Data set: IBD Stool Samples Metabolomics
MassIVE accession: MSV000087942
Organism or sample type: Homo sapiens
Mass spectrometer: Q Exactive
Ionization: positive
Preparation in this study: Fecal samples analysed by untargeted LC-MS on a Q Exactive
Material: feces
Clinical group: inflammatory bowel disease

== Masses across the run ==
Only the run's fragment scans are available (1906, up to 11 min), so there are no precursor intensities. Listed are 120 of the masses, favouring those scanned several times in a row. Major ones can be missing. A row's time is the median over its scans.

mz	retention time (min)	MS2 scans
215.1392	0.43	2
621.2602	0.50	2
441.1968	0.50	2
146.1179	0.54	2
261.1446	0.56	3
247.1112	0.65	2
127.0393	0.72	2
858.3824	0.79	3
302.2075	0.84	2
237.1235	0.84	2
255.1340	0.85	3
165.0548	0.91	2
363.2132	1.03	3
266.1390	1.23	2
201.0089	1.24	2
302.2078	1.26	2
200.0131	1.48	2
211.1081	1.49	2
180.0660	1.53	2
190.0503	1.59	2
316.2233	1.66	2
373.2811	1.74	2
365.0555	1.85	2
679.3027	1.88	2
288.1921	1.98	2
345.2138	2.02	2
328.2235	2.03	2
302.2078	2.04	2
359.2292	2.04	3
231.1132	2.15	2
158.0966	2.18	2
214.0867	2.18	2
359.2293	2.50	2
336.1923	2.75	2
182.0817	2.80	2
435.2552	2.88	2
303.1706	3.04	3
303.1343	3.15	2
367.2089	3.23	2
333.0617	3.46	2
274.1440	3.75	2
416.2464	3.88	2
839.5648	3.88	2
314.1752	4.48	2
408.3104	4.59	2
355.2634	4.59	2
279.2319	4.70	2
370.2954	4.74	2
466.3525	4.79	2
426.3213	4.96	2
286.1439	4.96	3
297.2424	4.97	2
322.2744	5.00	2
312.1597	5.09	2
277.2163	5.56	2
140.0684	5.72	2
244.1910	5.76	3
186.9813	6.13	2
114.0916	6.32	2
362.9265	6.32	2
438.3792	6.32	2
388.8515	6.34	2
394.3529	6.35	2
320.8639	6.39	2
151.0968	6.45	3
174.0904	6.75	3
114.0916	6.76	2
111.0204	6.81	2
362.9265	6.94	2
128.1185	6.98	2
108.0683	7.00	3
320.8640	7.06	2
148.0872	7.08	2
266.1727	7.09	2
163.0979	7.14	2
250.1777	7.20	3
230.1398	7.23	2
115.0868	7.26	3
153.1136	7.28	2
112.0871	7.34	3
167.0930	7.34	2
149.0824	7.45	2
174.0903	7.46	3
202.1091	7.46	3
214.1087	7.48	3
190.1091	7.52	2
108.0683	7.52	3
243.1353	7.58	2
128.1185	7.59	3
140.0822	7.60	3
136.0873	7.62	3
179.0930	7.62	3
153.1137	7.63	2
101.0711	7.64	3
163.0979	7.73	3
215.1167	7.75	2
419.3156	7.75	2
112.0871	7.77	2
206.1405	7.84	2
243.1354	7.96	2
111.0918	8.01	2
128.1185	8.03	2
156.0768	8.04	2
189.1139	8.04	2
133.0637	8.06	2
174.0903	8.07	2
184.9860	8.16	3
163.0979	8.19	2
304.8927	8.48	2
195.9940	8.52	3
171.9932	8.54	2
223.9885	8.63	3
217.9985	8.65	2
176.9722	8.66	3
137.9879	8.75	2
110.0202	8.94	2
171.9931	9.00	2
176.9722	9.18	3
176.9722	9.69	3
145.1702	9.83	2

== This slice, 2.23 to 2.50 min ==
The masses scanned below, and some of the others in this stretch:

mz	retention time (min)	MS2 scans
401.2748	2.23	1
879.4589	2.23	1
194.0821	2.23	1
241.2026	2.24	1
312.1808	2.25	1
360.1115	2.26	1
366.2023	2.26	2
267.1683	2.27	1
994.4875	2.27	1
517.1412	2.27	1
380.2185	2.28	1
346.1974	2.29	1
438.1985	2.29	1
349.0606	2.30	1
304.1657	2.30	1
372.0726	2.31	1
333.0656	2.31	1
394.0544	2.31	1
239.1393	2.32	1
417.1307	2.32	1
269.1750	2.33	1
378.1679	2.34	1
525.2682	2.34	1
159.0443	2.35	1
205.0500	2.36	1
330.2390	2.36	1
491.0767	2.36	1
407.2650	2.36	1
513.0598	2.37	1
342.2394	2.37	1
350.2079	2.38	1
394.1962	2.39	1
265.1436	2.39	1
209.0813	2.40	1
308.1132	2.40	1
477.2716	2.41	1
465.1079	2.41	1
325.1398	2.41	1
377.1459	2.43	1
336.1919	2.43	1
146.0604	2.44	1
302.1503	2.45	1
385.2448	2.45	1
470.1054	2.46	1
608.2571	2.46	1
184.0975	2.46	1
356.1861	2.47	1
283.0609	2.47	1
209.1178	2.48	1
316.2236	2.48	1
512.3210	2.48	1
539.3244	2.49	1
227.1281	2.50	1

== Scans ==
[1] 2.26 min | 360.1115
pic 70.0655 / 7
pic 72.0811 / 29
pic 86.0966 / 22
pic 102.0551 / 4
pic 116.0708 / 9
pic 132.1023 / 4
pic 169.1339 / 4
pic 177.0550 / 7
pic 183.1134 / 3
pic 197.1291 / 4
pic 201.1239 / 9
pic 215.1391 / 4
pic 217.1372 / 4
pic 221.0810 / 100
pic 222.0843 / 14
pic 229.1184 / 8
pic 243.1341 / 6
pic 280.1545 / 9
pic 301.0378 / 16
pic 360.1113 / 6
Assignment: Precursor loses C3H9N to 301.0378. Low-mass fragments fit 116.0708 C5H10NO2+, 86.0966 C5H12N+, 72.0811 C4H10N+, 70.0655 C4H8N+. Often a marker: 86.0966 (leucine or isoleucine immonium); isomers are possible.

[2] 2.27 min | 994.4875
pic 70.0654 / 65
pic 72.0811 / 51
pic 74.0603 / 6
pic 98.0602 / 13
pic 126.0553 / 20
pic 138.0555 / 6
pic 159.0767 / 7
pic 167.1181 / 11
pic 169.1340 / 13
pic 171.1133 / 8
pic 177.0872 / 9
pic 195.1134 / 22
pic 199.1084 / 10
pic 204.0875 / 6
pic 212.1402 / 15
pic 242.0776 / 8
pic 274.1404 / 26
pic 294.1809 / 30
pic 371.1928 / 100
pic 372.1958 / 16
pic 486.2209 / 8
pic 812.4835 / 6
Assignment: Low-mass fragments fit 171.1133 C8H15N2O2+, 169.1340 C9H17N2O+, 167.1181 C9H15N2O+, 159.0767 C6H11N2O3+, 138.0555 C7H8NO2+, 126.0553 C6H8NO2+, 98.0602 C5H8NO+, 74.0603 C3H8NO+, 72.0811 C4H10N+, 70.0654 C4H8N+. Often a marker: 70.0654 (proline immonium); isomers are possible.

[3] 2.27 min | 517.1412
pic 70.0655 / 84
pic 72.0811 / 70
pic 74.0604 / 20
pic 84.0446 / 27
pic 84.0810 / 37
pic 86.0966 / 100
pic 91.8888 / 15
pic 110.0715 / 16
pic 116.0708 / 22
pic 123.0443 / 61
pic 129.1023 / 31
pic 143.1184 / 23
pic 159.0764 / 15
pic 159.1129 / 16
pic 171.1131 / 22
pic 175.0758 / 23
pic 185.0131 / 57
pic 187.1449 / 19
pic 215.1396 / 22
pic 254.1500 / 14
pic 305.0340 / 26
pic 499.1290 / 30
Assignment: C18H20F3N8O7+ fits the precursor's mass; [M+H]+ of C18H19F3N8O7. Structure not assigned.
Assigned peaks: 499.1290 C18H18F3N8O6+ (loss of H2O) | 254.1500 C12H20N3O3+ | 215.1396 C10H19N2O3+ | 171.1131 C8H15N2O2+ | 159.1129 C7H15N2O2+ | 159.0764 C6H11N2O3+ | 143.1184 C7H15N2O+ | 129.1023 C6H13N2O+ | 123.0443 C7H7O2+ | 116.0708 C5H10NO2+ | 110.0715 C5H8N3+ | 86.0966 C5H12N+ | 84.0810 C5H10N+ | 84.0446 C4H6NO+ | 74.0604 C3H8NO+ | 72.0811 C4H10N+ | 70.0655 C4H8N+

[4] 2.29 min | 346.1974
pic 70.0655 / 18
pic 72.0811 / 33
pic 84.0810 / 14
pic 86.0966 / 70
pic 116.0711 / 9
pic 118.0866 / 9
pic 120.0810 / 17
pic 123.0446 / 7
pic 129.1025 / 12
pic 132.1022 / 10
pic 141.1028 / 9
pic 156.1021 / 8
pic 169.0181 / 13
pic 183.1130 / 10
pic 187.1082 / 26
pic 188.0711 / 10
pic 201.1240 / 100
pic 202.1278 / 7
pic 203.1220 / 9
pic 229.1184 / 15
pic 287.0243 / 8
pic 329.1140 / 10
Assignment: Likely formula C15H27N3O6 ([M+H]+, ion C15H28N3O6+).
Assigned peaks: 229.1184 C10H17N2O4+ | 201.1240 C9H17N2O3+ | 188.0711 C11H10NO2+ | 187.1082 C8H15N2O3+ | 183.1130 C9H15N2O2+ | 156.1021 C8H14NO2+ | 141.1028 C7H13N2O+ | 132.1022 C6H14NO2+ | 129.1025 C6H13N2O+ | 123.0446 C7H7O2+ | 120.0810 C8H10N+ | 118.0866 C5H12NO2+ | 116.0711 C5H10NO2+ | 86.0966 C5H12N+ | 84.0810 C5H10N+ | 72.0811 C4H10N+ | 70.0655 C4H8N+

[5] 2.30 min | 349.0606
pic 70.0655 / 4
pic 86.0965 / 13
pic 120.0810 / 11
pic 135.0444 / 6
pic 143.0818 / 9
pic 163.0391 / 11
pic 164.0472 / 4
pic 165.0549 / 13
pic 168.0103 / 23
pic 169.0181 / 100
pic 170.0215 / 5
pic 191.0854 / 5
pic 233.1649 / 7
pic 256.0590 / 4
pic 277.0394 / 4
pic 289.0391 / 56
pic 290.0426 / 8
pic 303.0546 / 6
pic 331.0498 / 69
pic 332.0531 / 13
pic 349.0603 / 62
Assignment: Likely formula C14H12N4O5S ([M+H]+, ion C14H13N4O5S+).
Assigned peaks: 349.0603 C14H13N4O5S+ (precursor) | 331.0498 C14H11N4O4S+ (loss of H2O) | 303.0546 C13H11N4O3S+ (loss of CH2O2) | 289.0391 C12H9N4O3S+ (loss of C2H4O2) | 277.0394 C11H9N4O3S+ (loss of C3H4O2) | 169.0181 C5H5N4OS+ | 168.0103 C5H4N4OS+• | 165.0549 C9H9O3+ | 163.0391 C9H7O3+ | 135.0444 C8H7O2+ | 120.0810 C8H10N+ | 70.0655 C4H8N+

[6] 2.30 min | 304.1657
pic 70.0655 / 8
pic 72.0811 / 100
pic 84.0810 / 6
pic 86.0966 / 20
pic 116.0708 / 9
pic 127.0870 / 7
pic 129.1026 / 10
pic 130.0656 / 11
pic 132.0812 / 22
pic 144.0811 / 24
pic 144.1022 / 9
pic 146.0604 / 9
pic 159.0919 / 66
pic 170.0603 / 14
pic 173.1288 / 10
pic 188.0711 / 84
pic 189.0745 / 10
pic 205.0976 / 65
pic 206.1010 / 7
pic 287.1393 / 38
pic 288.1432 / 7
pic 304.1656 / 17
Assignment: C16H21N3O3, [M+H]+: Val-trp or an isomer (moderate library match). CC(C)C(N)C(=O)NC(Cc1c[nH]c2ccccc12)C(=O)O.
Assigned peaks: 304.1656 C16H22N3O3+ (precursor) | 287.1393 C16H19N2O3+ (loss of NH3) | 205.0976 C11H13N2O2+ (loss of C5H9NO) | 188.0711 C11H10NO2+ | 173.1288 C8H17N2O2+ | 170.0603 C11H8NO+ | 159.0919 C10H11N2+ | 146.0604 C9H8NO+ | 144.1022 C7H14NO2+ | 144.0811 C10H10N+ | 132.0812 C9H10N+ | 130.0656 C9H8N+ | 129.1026 C6H13N2O+ | 127.0870 C6H11N2O+ | 116.0708 C5H10NO2+ | 86.0966 C5H12N+ | 84.0810 C5H10N+ | 72.0811 C4H10N+ | 70.0655 C4H8N+

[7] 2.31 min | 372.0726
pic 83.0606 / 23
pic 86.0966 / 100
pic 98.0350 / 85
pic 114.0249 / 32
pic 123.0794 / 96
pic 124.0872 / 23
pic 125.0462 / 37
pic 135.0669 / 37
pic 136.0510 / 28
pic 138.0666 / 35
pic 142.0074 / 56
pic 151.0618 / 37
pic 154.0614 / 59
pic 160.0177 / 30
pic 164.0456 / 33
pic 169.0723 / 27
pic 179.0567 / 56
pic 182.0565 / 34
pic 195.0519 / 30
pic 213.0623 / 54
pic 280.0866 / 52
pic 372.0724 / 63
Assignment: Low-mass fragments fit 169.0723 C6H9N4O2+, 154.0614 C6H8N3O2+, 151.0618 C6H7N4O+, 138.0666 C6H8N3O+, 135.0669 C6H7N4+, 124.0872 C6H10N3+, 98.0350 C3H4N3O+, 86.0966 C5H12N+, 83.0606 C4H7N2+. Often a marker: 86.0966 (leucine or isoleucine immonium); isomers are possible.

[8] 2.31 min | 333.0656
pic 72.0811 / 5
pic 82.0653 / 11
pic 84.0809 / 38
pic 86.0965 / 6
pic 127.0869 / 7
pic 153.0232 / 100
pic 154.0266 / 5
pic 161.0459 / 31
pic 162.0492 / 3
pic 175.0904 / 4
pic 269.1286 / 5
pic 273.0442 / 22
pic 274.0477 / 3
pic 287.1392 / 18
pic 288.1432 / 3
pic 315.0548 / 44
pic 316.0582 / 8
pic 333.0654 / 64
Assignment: Precursor loses H2O to 315.0548, C2H4O2 to 273.0442. Formula candidates: C14H13N4O4S+ 0.75. The first would be C14H12N4O4S as [M+H]+. Under C14H13N4O4S+: assigned ions: 315.0548 C14H11N4O3S+, 273.0442 C12H9N4O2S+, 161.0459 C7H5N4O+, 153.0232 C5H5N4S+, 82.0653 C5H8N+.

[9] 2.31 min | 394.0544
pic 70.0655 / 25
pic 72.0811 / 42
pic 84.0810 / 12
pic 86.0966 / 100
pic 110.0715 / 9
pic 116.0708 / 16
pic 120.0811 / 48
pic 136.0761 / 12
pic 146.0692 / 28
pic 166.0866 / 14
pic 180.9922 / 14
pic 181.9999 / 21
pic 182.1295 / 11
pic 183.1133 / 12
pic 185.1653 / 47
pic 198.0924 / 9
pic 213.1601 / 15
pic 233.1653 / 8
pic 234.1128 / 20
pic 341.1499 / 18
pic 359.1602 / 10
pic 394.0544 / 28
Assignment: Low-mass fragments fit 166.0866 C9H12NO2+, 136.0761 C8H10NO+, 120.0811 C8H10N+, 116.0708 C5H10NO2+, 110.0715 C5H8N3+, 86.0966 C5H12N+, 84.0810 C5H10N+, 72.0811 C4H10N+, 70.0655 C4H8N+. Often a marker: 120.0811 (phenylalanine immonium), 86.0966 (leucine or isoleucine immonium), 70.0655 (proline immonium); isomers are possible.

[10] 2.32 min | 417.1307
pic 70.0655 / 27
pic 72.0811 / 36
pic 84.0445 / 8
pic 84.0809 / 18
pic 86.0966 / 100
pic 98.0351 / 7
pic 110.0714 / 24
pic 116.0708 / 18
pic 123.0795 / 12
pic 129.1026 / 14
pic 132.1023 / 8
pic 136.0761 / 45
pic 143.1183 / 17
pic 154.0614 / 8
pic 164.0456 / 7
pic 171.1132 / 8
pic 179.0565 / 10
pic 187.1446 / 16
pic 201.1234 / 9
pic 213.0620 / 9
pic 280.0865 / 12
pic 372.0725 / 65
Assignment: Precursor loses C2H7N to 372.0725. Low-mass fragments fit 171.1132 C8H15N2O2+, 154.0614 C6H8N3O2+, 143.1183 C7H15N2O+, 136.0761 C8H10NO+, 132.1023 C6H14NO2+, 129.1026 C6H13N2O+, 116.0708 C5H10NO2+, 110.0714 C5H8N3+, 98.0351 C3H4N3O+, 86.0966 C5H12N+, 84.0809 C5H10N+, 84.0445 C4H6NO+, 72.0811 C4H10N+, 70.0655 C4H8N+. Often a marker: 136.0761 (tyrosine immonium), 110.0714 (histidine immonium), 86.0966 (leucine or isoleucine immonium); isomers are possible. Formula candidates: C21H17N6O4+ 0.39.

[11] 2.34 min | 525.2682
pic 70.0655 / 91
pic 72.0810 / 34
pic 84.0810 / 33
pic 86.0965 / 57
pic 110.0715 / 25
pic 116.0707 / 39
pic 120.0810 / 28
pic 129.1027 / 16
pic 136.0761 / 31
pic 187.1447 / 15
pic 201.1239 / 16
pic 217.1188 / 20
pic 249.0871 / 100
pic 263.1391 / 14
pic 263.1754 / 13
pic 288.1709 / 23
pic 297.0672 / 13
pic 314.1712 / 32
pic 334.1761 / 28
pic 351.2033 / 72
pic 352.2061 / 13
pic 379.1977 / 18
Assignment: Low-mass fragments fit 136.0761 C8H10NO+, 129.1027 C6H13N2O+, 120.0810 C8H10N+, 116.0707 C5H10NO2+, 110.0715 C5H8N3+, 86.0965 C5H12N+, 84.0810 C5H10N+, 72.0810 C4H10N+, 70.0655 C4H8N+. Often a marker: 136.0761 (tyrosine immonium), 120.0810 (phenylalanine immonium), 110.0715 (histidine immonium); isomers are possible.

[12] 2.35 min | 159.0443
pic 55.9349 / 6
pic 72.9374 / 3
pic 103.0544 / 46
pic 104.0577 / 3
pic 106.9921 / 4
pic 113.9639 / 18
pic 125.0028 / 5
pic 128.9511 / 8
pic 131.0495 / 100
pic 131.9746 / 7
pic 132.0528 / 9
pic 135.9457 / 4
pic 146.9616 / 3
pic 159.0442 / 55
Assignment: Ion formula probably C10H7O2+. Possibly formed in the source.
Assigned peaks: 159.0442 C10H7O2+ (precursor) | 131.0495 C9H7O+ (loss of CO) | 103.0544 C8H7+ (loss of C2O2)

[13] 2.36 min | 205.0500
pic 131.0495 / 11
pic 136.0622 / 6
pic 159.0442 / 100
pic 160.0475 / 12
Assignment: Ion formula probably C11H9O4+.
Assigned peaks: 159.0442 C10H7O2+ (loss of CH2O2) | 131.0495 C9H7O+ (loss of C2H2O3)

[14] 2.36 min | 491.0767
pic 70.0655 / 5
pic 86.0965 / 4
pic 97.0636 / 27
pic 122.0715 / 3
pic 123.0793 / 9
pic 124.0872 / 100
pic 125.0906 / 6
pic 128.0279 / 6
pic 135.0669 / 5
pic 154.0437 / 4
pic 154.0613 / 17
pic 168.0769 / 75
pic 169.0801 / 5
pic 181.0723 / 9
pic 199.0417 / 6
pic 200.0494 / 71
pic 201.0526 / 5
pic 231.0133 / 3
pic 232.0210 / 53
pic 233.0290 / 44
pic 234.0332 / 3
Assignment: Low-mass fragments fit 168.0769 C7H10N3O2+, 154.0613 C6H8N3O2+, 124.0872 C6H10N3+.

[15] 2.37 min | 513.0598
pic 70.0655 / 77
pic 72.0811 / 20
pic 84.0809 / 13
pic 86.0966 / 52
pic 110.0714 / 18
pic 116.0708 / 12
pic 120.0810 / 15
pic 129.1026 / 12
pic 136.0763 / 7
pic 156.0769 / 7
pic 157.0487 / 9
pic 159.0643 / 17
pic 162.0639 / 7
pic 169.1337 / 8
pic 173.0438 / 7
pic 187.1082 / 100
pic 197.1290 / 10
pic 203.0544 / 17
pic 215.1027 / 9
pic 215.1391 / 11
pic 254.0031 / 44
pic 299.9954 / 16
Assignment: Low-mass fragments fit 169.1337 C9H17N2O+, 156.0769 C6H10N3O2+, 136.0763 C8H10NO+, 129.1026 C6H13N2O+, 120.0810 C8H10N+, 116.0708 C5H10NO2+, 110.0714 C5H8N3+, 86.0966 C5H12N+, 84.0809 C5H10N+, 72.0811 C4H10N+, 70.0655 C4H8N+. Often a marker: 120.0810 (phenylalanine immonium), 110.0714 (histidine immonium), 86.0966 (leucine or isoleucine immonium); isomers are possible.

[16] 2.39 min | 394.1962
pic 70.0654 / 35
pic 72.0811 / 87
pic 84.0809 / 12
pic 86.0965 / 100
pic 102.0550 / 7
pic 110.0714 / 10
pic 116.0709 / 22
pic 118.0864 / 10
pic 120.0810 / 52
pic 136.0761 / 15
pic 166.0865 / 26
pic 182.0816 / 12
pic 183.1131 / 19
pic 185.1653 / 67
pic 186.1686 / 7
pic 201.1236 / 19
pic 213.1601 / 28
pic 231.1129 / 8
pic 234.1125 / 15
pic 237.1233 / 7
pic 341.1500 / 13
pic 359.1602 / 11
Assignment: Likely formula C19H27N3O6 ([M+H]+, ion C19H28N3O6+).
Assigned peaks: 359.1602 C19H23N2O5+ (loss of H2O + NH3) | 341.1500 C19H21N2O4+ (loss of 2 H2O + NH3) | 237.1233 C12H17N2O3+ | 234.1125 C13H16NO3+ | 231.1129 C13H15N2O2+ | 213.1601 C11H21N2O2+ | 201.1236 C9H17N2O3+ | 185.1653 C10H21N2O+ | 183.1131 C9H15N2O2+ | 182.0816 C9H12NO3+ | 166.0865 C9H12NO2+ | 136.0761 C8H10NO+ | 120.0810 C8H10N+ | 118.0864 C5H12NO2+ | 116.0709 C5H10NO2+ | 110.0714 C5H8N3+ | 102.0550 C4H8NO2+ | 86.0965 C5H12N+ | 84.0809 C5H10N+ | 72.0811 C4H10N+ | 70.0654 C4H8N+
Ranked candidates for C19H27N3O6 [M+H]+: Val-Glu-Phe, CC(C)C(N)C(=O)NC(CCC(=O)O)C(=O)NC(Cc1ccccc1)C(=O)O 47% | Glu-Val-Phe, CC(C)C(NC(=O)C(N)CCC(=O)O)C(=O)NC(Cc1ccccc1)C(=O)O 18% | not listed 35%

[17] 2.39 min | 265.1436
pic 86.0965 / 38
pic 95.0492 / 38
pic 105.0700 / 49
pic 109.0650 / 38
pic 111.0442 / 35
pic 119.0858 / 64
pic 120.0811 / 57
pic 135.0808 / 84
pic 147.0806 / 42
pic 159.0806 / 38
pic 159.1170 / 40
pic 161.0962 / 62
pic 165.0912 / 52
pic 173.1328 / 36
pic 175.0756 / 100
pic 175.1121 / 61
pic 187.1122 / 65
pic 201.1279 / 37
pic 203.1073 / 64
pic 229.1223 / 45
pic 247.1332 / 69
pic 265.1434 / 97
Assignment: Precursor loses H2O to 247.1332, 2 H2O to 229.1223, CH2O2 + H2O to 201.1279, C6H10O4 to 119.0858. Low-mass fragments fit 173.1328 C13H17+, 159.1170 C12H15+, 135.0808 C9H11O+, 120.0811 C8H10N+, 119.0858 C9H11+, 111.0442 C6H7O2+, 109.0650 C7H9O+, 105.0700 C8H9+, 95.0492 C6H7O+, 86.0965 C5H12N+. Often a marker: 120.0811 (phenylalanine immonium), 86.0965 (leucine or isoleucine immonium); isomers are possible.

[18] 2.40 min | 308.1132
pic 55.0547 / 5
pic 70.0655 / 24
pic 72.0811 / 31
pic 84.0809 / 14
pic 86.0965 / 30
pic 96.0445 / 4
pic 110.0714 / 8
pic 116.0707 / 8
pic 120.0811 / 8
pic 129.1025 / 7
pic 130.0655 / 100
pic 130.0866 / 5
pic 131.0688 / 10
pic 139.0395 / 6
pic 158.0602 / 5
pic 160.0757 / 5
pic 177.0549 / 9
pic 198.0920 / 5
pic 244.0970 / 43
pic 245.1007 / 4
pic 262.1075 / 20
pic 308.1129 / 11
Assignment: Likely formula C15H17NO6 ([M+H]+, ion C15H18NO6+).
Assigned peaks: 308.1129 C15H18NO6+ (precursor) | 262.1075 C14H16NO4+ (loss of CH2O2) | 244.0970 C14H14NO3+ (loss of CH2O2 + H2O) | 198.0920 C13H12NO+ | 177.0549 C10H9O3+ | 160.0757 C10H10NO+ | 158.0602 C10H8NO+ | 139.0395 C7H7O3+ | 130.0866 C6H12NO2+ | 130.0655 C9H8N+ | 120.0811 C8H10N+ | 116.0707 C5H10NO2+ | 96.0445 C5H6NO+ | 86.0965 C5H12N+ | 84.0809 C5H10N+ | 72.0811 C4H10N+ | 70.0655 C4H8N+ | 55.0547 C4H7+
Ranked candidates for C15H17NO6 [M+H]+: O=C(Cc1c[nH]c2ccccc12)C(=O)C(O)C(O)C(O)CO (in silico) 10% | O=C(O)Cc1cn(C2OC(CO)C(O)C2O)c2ccccc12 (in silico) 5% | O=C1OC(C(O)CO)C(O)C1(O)Cc1c[nH]c2ccccc12 5% | 4,5,6,7-tetrahydroxy-1-(1H-indol-2-yl)heptane-2,3-dione, O=C(Cc1cc2ccccc2[nH]1)C(=O)C(O)C(O)C(O)CO 4% | not listed 76%

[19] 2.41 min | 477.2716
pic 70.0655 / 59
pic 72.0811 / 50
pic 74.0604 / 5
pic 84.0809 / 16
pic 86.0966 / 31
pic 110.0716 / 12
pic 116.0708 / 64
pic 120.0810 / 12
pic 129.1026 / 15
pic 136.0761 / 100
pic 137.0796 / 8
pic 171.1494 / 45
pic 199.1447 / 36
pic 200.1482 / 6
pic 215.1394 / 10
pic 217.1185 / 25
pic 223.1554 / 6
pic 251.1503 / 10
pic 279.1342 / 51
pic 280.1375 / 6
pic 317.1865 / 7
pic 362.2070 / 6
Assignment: Likely formula C24H36N4O6 ([M+H]+, ion C24H37N4O6+).
Assigned peaks: 362.2070 C19H28N3O4+ | 317.1865 C18H25N2O3+ | 279.1342 C14H19N2O4+ | 217.1185 C9H17N2O4+ | 215.1394 C10H19N2O3+ | 199.1447 C10H19N2O2+ | 171.1494 C9H19N2O+ | 136.0761 C8H10NO+ | 129.1026 C6H13N2O+ | 120.0810 C8H10N+ | 116.0708 C5H10NO2+ | 110.0716 C5H8N3+ | 86.0966 C5H12N+ | 84.0809 C5H10N+ | 74.0604 C3H8NO+ | 72.0811 C4H10N+ | 70.0655 C4H8N+
Ranked candidates for C24H36N4O6 [M+H]+: CC(C)C(N)C(=O)NC(C(=O)NC(Cc1ccc(O)cc1)C(=O)N1CCCC1C(=O)O)C(C)C (in silico) 19% | not listed 81%

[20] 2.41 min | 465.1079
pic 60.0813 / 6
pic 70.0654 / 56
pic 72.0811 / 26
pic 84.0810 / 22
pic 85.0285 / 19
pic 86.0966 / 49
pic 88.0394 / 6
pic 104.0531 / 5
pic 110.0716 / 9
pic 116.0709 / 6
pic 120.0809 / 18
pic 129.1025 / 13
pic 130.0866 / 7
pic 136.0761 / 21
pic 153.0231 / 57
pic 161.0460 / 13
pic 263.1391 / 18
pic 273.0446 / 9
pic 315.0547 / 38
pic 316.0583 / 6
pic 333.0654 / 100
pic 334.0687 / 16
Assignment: Precursor loses C5H8O4 to 333.0654. Formula candidates: C19H21N4O8S+ 0.65. The first would be C19H20N4O8S as [M+H]+. Under C19H21N4O8S+: assigned product ions: 273.0446 C12H9N4O2S+, 161.0460 C7H5N4O+, 153.0231 C5H5N4S+, 136.0761 C8H10NO+, 130.0866 C6H12NO2+, 129.1025 C6H13N2O+, 120.0809 C8H10N+, 116.0709 C5H10NO2+, 110.0716 C5H8N3+, 104.0531 C4H10NS+, 88.0394 C3H6NO2+, 86.0966 C5H12N+, 85.0285 C4H5O2+, 84.0810 C5H10N+, 72.0811 C4H10N+, 70.0654 C4H8N+, 60.0813 C3H10N+.

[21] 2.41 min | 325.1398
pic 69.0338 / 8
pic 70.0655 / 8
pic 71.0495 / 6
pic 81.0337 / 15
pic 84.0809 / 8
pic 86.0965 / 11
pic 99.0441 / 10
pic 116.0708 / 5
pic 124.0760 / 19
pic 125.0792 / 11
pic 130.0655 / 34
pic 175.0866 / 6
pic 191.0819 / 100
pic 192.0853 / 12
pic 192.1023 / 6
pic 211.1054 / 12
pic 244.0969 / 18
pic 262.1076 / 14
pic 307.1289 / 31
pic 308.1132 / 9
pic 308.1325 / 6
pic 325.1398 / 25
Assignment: [M+H]+ of C15H20N2O6, probably Quinoxalinedione + 2Methyl +, Cc1cc2[nH]c(=O)c(=O)n(CC(O)C(O)C(O)CO)c2cc1C.
Assigned peaks: 325.1398 C15H21N2O6+ (precursor) | 308.1132 C15H18NO6+ (loss of NH3) | 307.1289 C15H19N2O5+ (loss of H2O) | 262.1076 C14H16NO4+ (loss of CH5NO2) | 244.0969 C14H14NO3+ | 192.1023 C11H14NO2+ | 191.0819 C10H11N2O2+ from *n1c(=O)c(=O)[nH]c2cc(C)c(C)cc21 | 175.0866 C10H11N2O+ | 130.0655 C9H8N+ | 124.0760 C7H10NO+ | 116.0708 C5H10NO2+ | 99.0441 C5H7O2+ | 86.0965 C5H12N+ | 84.0809 C5H10N+ | 81.0337 C5H5O+ | 71.0495 C4H7O+ | 70.0655 C4H8N+ | 69.0338 C4H5O+
Ranked candidates for C15H20N2O6 [M+H]+: Quinoxalinedione + 2Methyl +, Cc1cc2[nH]c(=O)c(=O)n(CC(O)C(O)C(O)CO)c2cc1C 79% | CC1NC(=O)c2ccccc2N(CC(O)C(O)C(O)CO)C1=O 5% | not listed 16%

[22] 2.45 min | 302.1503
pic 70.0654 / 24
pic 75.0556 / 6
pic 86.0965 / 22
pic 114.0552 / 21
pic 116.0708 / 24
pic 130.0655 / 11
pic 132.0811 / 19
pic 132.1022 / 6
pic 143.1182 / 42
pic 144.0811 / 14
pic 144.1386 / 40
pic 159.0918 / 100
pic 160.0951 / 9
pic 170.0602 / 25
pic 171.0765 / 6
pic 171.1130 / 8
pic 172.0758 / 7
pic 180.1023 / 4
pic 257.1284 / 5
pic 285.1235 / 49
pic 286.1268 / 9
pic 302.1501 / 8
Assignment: The ion is C16H20N3O3+.
Assigned peaks: 302.1501 C16H20N3O3+ (precursor) | 285.1235 C16H17N2O3+ (loss of NH3) | 257.1284 C15H17N2O2+ (loss of CH3NO) | 172.0758 C11H10NO+ | 171.1130 C8H15N2O2+ | 171.0765 C7H11N2O3+ | 170.0602 C11H8NO+ | 159.0918 C10H11N2+ | 144.0811 C10H10N+ | 143.1182 C7H15N2O+ | 132.1022 C6H14NO2+ | 132.0811 C9H10N+ | 130.0655 C9H8N+ | 116.0708 C5H10NO2+ | 114.0552 C5H8NO2+ | 86.0965 C5H12N+ | 75.0556 C2H7N2O+ | 70.0654 C4H8N+

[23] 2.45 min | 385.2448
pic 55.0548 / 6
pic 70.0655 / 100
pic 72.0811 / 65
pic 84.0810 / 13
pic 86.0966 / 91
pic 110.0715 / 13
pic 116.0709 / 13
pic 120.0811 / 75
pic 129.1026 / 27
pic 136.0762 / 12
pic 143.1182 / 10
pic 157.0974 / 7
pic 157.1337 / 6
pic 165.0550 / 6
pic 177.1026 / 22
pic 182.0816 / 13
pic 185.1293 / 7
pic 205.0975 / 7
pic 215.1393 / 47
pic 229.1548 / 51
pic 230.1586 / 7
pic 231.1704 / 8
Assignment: Likely formula C18H32N4O5 ([M+H]+, ion C18H33N4O5+).
Assigned peaks: 231.1704 C11H23N2O3+ | 229.1548 C11H21N2O3+ | 215.1393 C10H19N2O3+ | 205.0975 C11H13N2O2+ | 185.1293 C9H17N2O2+ | 182.0816 C9H12NO3+ | 177.1026 C10H13N2O+ | 165.0550 C9H9O3+ | 157.1337 C8H17N2O+ | 157.0974 C7H13N2O2+ | 143.1182 C7H15N2O+ | 136.0762 C8H10NO+ | 129.1026 C6H13N2O+ | 120.0811 C8H10N+ | 116.0709 C5H10NO2+ | 110.0715 C5H8N3+ | 86.0966 C5H12N+ | 84.0810 C5H10N+ | 72.0811 C4H10N+ | 70.0655 C4H8N+ | 55.0548 C4H7+

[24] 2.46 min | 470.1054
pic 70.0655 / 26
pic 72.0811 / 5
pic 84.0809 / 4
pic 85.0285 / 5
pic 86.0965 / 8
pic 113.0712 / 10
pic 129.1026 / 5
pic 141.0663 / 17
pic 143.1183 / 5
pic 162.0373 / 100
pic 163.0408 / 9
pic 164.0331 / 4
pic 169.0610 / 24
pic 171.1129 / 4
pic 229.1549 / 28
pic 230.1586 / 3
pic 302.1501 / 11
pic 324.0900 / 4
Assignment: Formula candidates: C19H24N3O7S2+ 0.51. The first would be C19H23N3O7S2 as [M+H]+. Under C19H24N3O7S2+: peaks explained: 324.0900 C15H18NO5S+, 302.1501 C16H20N3O3+, 171.1129 C8H15N2O2+, 169.0610 C7H9N2O3+, 162.0373 C9H8NS+, 143.1183 C7H15N2O+, 141.0663 C6H9N2O2+, 129.1026 C6H13N2O+, 113.0712 C5H9N2O+, 86.0965 C5H12N+, 85.0285 C4H5O2+, 72.0811 C4H10N+, 70.0655 C4H8N+.

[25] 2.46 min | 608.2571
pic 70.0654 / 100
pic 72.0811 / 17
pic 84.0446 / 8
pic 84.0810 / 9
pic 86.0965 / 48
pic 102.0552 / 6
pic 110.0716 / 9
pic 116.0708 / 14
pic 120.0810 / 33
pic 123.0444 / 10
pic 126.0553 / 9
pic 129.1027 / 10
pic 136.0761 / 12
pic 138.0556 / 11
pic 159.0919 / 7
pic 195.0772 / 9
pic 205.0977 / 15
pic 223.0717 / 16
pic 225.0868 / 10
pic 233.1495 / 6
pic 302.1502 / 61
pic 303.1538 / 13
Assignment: Low-mass fragments fit 159.0919 C10H11N2+, 138.0556 C7H8NO2+, 136.0761 C8H10NO+, 129.1027 C6H13N2O+, 126.0553 C6H8NO2+, 123.0444 C7H7O2+, 120.0810 C8H10N+, 116.0708 C5H10NO2+, 110.0716 C5H8N3+, 102.0552 C4H8NO2+, 86.0965 C5H12N+, 84.0810 C5H10N+, 84.0446 C4H6NO+, 72.0811 C4H10N+, 70.0654 C4H8N+. Often a marker: 120.0810 (phenylalanine immonium), 86.0965 (leucine or isoleucine immonium), 70.0654 (proline immonium); isomers are possible. Formula candidates: C27H38N5O11+ 0.14.

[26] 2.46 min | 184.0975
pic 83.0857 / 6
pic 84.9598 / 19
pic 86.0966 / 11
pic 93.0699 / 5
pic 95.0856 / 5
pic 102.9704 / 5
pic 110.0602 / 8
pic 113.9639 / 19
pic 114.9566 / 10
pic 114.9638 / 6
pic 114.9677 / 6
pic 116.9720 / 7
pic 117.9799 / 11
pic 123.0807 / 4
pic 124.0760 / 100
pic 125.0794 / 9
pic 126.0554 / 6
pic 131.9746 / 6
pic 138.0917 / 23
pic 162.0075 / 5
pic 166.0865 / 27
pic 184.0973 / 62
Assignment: Likely formula C9H13NO3 ([M+H]+, ion C9H14NO3+).
Assigned peaks: 184.0973 C9H14NO3+ (precursor) | 166.0865 C9H12NO2+ (loss of H2O) | 138.0917 C8H12NO+ (loss of CH2O2) | 126.0554 C6H8NO2+ (loss of C3H6O) | 124.0760 C7H10NO+ (loss of C2H4O2) | 123.0807 C8H11O+ (loss of CH3NO2) | 110.0602 C6H8NO+ (loss of C3H6O2) | 95.0856 C7H11+ (loss of C2H3NO3) | 93.0699 C7H9+ (loss of C2H5NO3) | 86.0966 C5H12N+ (loss of C4H2O3) | 83.0857 C6H11+
Ranked candidates for C9H13NO3 [M+H]+: CC1(C)OC(=O)C2C(=O)NCCC21 7% | O=C(O)CC12CCCN1C(=O)CC2 (in silico) 4% | not listed 89%

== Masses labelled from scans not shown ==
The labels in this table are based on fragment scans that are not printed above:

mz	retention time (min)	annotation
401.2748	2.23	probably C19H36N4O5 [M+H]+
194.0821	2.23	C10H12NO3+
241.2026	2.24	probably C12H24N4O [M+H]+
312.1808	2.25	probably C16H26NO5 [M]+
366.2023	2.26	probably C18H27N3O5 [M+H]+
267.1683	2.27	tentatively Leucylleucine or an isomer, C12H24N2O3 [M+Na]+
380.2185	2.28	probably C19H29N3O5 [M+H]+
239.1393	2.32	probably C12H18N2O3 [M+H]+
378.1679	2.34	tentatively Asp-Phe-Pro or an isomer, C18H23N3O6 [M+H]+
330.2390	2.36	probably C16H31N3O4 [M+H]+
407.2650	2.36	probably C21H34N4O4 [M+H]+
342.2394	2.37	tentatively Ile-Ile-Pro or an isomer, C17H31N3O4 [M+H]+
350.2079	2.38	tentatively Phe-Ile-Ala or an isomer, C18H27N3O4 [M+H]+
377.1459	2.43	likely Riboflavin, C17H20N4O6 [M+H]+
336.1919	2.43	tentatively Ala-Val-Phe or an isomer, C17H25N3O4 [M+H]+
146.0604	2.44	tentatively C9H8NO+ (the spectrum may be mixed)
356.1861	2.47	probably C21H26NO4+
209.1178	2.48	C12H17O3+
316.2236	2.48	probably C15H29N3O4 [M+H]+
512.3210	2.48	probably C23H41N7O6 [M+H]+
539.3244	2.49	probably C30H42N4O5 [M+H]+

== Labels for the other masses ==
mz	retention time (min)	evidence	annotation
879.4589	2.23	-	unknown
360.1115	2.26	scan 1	unknown
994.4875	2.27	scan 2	unknown
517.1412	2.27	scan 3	probably C18H19F3N8O7 [M+H]+
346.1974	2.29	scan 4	probably C15H27N3O6 [M+H]+
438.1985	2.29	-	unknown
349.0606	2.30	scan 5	probably C14H12N4O5S [M+H]+
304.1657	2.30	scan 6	tentatively Val-trp or an isomer, C16H21N3O3 [M+H]+
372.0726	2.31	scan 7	unknown
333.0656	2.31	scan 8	unknown
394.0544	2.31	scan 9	unknown
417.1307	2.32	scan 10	unknown
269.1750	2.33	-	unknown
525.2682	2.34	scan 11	unknown
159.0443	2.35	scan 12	tentatively C10H7O2+
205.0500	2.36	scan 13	tentatively C11H9O4+
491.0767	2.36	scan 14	unknown
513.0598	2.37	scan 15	unknown
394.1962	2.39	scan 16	probably C19H27N3O6 [M+H]+
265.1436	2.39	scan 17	unknown
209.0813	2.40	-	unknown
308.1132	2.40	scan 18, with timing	probably [M+H-NH3]+ of the molecule that gives 325.1398 (likely Quinoxalinedione + 2Methyl +)
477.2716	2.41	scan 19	probably C24H36N4O6 [M+H]+
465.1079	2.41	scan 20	unknown
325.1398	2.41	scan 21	likely Quinoxalinedione + 2Methyl +, C15H20N2O6 [M+H]+
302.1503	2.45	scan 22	C16H20N3O3+
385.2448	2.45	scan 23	probably C18H32N4O5 [M+H]+
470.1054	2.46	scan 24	unknown
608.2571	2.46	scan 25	unknown
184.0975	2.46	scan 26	probably C9H13NO3 [M+H]+
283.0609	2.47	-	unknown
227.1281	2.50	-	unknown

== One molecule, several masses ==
- At 2.41 min, 2 masses probably come from one molecule, likely Quinoxalinedione + 2Methyl + (C15H20N2O6): 325.1398 [M+H]+ and 308.1132 [M+H-NH3]+.